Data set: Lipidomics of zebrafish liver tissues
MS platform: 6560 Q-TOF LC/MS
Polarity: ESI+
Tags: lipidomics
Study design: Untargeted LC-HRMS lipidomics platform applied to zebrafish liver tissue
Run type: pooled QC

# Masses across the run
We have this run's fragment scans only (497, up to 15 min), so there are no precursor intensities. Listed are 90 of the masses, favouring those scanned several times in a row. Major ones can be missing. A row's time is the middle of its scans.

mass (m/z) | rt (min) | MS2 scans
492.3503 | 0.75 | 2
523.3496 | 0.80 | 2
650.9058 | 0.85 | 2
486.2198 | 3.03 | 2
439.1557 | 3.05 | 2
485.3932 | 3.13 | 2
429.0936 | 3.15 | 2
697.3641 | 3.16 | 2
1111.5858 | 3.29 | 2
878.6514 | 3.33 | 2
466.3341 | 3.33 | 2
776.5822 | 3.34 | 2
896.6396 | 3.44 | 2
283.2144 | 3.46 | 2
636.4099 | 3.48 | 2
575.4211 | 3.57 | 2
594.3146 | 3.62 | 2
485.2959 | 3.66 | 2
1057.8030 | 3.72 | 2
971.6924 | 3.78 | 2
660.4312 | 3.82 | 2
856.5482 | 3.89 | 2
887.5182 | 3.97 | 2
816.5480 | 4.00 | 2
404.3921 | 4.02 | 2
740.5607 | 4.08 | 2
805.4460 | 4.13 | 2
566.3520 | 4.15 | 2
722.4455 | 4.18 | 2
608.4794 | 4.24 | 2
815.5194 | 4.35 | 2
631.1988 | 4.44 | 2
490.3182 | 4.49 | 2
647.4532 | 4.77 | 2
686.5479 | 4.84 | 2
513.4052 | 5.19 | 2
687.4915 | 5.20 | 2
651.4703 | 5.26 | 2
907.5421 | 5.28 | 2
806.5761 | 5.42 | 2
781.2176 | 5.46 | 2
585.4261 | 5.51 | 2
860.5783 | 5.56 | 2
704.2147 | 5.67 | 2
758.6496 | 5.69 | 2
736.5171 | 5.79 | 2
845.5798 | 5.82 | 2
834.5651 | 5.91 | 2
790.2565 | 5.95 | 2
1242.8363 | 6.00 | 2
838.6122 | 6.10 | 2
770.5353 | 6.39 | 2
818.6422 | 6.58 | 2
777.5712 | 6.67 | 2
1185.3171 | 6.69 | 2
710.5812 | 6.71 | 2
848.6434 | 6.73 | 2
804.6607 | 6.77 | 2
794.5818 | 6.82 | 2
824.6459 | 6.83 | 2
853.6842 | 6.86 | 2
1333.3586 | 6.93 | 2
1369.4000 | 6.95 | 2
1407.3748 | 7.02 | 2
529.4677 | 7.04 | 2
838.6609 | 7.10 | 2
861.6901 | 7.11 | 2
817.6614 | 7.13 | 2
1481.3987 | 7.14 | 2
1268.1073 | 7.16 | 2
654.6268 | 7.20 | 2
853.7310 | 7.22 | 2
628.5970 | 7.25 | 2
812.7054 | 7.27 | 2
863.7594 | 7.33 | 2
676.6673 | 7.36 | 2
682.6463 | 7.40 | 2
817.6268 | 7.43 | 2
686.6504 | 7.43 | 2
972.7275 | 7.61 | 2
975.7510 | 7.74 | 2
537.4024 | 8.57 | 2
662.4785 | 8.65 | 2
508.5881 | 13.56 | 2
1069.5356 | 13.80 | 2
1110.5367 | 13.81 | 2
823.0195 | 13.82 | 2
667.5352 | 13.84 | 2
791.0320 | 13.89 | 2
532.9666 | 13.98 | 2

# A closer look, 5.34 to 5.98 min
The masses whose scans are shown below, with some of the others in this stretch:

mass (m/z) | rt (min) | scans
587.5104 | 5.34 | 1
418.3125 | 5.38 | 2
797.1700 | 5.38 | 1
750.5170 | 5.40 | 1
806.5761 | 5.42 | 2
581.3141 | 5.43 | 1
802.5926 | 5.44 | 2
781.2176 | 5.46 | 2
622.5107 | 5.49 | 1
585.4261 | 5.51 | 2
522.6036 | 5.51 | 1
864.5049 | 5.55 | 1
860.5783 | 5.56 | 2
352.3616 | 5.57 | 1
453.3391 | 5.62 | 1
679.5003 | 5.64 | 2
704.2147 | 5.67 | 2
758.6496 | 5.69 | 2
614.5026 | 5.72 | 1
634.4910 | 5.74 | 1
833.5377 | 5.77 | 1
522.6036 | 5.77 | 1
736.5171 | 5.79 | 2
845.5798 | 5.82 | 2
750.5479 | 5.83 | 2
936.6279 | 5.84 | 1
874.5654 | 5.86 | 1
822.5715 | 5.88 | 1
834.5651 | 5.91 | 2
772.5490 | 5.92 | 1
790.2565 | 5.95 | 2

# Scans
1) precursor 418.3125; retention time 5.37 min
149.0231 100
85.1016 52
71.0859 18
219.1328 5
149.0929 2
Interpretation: Small ions: 85.1016 C6H13+, 71.0859 C5H11+.

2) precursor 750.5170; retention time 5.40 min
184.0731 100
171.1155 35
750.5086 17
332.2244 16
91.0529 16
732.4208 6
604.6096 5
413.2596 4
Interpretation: phosphatidylcholine; PC 34:6; C42H72NO8P; [M+H]+. Sum composition; the individual chains are not resolved.
Peaks:
  m/z 171.1155 C13H15+
  m/z 184.0731 C5H15NO4P+
  m/z 750.5086 C42H73NO8P+ (precursor)

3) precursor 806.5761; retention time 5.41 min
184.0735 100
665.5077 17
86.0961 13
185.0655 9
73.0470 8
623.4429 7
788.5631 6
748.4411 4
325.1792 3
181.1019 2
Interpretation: Fragments are those of a phosphatidylcholine. Mass fits PC 38:6, C46H80NO8P, as [M+H]+. Sum composition; the individual chains are not resolved.
Peaks:
  m/z 86.0961 C5H12N+
  m/z 184.0735 C5H15NO4P+
  m/z 623.4429 C36H64O6P+
  m/z 788.5631 C46H79NO7P+

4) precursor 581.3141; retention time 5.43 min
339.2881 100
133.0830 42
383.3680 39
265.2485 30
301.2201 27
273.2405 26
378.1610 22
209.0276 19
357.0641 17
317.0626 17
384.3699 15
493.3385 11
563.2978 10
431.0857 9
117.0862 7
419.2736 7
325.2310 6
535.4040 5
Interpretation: Likely the lipid LPI 18:1 (C27H51O12P, [M+H-H2O]+).

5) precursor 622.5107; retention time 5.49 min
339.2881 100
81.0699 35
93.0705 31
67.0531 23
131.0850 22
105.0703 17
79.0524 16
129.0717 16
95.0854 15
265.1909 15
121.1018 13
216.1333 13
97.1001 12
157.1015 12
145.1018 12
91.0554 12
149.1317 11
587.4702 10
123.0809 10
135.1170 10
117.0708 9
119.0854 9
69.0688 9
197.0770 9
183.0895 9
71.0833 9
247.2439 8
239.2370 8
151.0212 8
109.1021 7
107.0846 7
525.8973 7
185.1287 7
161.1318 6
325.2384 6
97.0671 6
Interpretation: Ion formula probably C37H68NO6+. Confidence 0.63.
Peaks:
  m/z 67.0531 C5H7+
  m/z 69.0688 C5H9+
  m/z 81.0699 C6H9+
  m/z 93.0705 C7H9+
  m/z 95.0854 C7H11+
  m/z 97.1001 C7H13+
  m/z 105.0703 C8H9+
  m/z 107.0846 C8H11+
  m/z 109.1021 C8H13+
  m/z 117.0708 C9H9+
  m/z 119.0854 C9H11+
  m/z 121.1018 C9H13+
  m/z 123.0809 C8H11O+
  m/z 131.0850 C10H11+
  m/z 135.1170 C10H15+
  m/z 145.1018 C11H13+
  m/z 149.1317 C11H17+
  m/z 157.1015 C12H13+
  m/z 161.1318 C12H17+
  m/z 239.2370 C16H31O+
  m/z 325.2384 C19H33O4+
  m/z 339.2881 C21H39O3+
  m/z 587.4702 C37H63O5+

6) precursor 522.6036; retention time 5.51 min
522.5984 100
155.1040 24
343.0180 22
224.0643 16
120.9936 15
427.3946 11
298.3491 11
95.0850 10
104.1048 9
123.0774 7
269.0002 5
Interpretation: Ion formula probably C36H76N+. A better scan would help confirm this.

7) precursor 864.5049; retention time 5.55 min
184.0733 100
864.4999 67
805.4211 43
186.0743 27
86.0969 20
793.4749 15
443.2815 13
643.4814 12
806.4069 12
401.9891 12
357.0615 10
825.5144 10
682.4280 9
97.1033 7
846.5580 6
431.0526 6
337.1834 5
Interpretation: Mass differences fit C3H9N to 805.4211. Small ions: 86.0969 C5H12N+.

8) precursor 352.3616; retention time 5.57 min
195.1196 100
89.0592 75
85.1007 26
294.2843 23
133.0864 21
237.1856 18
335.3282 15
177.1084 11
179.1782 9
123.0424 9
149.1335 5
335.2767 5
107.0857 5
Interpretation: Small ions: 133.0864 C6H13O3+, 89.0592 C4H9O2+, 85.1007 C6H13+.

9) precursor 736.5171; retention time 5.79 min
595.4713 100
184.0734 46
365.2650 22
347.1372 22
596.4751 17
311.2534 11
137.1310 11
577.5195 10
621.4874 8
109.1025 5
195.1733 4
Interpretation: Likely formula C38H74NO10P ([M+H]+, ion C38H75NO10P+). Confidence 0.94.
Peaks:
  m/z 184.0734 C5H15NO4P+
  m/z 195.1733 C13H23O+
  m/z 577.5195 C37H69O4+
  m/z 595.4713 C32H68O7P+

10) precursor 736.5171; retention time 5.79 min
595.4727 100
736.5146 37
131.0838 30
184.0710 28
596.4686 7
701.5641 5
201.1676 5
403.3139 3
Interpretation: Likely formula C38H74NO10P ([M+H]+, ion C38H75NO10P+). A better scan would help confirm this. Confidence 0.87.

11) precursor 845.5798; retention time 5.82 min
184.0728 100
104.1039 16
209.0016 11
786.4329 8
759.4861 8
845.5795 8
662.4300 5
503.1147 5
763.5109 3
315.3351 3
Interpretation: Ion formula probably C45H83NO11P+. The selected precursor is its M+1 isotope peak. Confidence 0.69.

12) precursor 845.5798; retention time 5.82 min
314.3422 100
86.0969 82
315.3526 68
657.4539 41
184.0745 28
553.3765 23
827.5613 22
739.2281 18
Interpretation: Ion formula probably C45H83NO11P+. The selected precursor is its M+1 isotope peak. Confidence 0.71.

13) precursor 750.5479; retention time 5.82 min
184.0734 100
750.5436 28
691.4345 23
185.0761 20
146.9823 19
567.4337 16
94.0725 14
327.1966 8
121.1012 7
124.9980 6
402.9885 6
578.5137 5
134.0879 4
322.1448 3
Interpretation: Likely formula C43H76NO7P ([M+H]+, ion C43H77NO7P+). Confidence 1.00. Class: Glycerophospholipids.
Peaks:
  m/z 121.1012 C9H13+
  m/z 184.0734 C5H15NO4P+
  m/z 327.1966 C21H27O3+
  m/z 578.5137 C36H68NO4+
  m/z 750.5436 C43H77NO7P+ (precursor)

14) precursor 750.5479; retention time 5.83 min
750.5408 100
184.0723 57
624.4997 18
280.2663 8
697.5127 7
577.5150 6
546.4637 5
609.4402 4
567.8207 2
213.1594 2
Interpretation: Ion formula probably C43H77NO7P+. Confidence 0.75.
Peaks:
  m/z 184.0723 C5H15NO4P+
  m/z 546.4637 C31H65NO4P+
  m/z 577.5150 C37H69O4+
  m/z 697.5127 C40H74O7P+
  m/z 750.5408 C43H77NO7P+ (precursor)

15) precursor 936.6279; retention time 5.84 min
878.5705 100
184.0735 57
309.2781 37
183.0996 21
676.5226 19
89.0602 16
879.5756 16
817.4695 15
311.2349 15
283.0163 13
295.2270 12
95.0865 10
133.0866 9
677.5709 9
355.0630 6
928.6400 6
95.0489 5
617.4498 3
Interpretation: Small ions: 133.0866 C6H13O3+, 95.0865 C7H11+, 89.0602 C4H9O2+.

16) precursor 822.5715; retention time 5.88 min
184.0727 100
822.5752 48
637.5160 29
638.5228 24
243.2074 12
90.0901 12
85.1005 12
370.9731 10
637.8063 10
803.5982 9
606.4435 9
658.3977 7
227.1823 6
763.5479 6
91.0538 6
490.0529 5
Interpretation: Likely formula C46H80NO9P ([M+H]+, ion C46H81NO9P+). Confidence 0.79.
Peaks:
  m/z 85.1005 C6H13+
  m/z 91.0538 C7H7+
  m/z 184.0727 C5H15NO4P+

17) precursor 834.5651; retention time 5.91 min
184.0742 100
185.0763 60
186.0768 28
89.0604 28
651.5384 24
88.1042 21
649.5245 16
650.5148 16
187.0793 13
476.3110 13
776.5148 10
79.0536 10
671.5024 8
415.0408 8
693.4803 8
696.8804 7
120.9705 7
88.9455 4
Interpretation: Small ions: 89.0604 C4H9O2+, 79.0536 C6H7+.

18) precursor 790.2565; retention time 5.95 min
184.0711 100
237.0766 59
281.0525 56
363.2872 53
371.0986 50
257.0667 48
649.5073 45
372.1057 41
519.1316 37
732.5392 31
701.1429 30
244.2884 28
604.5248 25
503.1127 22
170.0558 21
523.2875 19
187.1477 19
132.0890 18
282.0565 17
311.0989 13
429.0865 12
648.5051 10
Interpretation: Likely siloxane background ion. A better scan would help confirm this. Confidence 0.93.

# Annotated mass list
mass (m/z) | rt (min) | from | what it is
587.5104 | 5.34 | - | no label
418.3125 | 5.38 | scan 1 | no label
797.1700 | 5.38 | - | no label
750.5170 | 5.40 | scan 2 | PC 34:6, C42H72NO8P [M+H]+
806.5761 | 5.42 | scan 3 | PC 38:6, C46H80NO8P [M+H]+
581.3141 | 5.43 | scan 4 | likely LPI 18:1, C27H51O12P [M+H-H2O]+
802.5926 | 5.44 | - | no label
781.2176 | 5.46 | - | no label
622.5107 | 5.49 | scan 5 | tentatively C37H68NO6+
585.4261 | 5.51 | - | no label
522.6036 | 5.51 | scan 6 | tentatively C36H76N+
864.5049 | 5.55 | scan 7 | no label
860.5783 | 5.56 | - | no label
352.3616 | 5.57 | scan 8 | no label
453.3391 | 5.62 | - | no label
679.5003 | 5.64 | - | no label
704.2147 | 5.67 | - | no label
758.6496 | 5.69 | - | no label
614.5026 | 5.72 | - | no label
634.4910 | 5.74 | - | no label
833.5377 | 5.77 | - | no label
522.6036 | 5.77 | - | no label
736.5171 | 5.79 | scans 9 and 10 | probably C38H74NO10P [M+H]+
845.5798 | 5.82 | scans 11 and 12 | perhaps an isotope peak of C45H83NO11P+
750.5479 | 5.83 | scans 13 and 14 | probably C43H76NO7P [M+H]+
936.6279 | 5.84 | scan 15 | no label
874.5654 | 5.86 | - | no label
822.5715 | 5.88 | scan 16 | probably C46H80NO9P [M+H]+
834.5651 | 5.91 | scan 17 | no label
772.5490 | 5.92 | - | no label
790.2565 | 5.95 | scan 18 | probably a siloxane background ion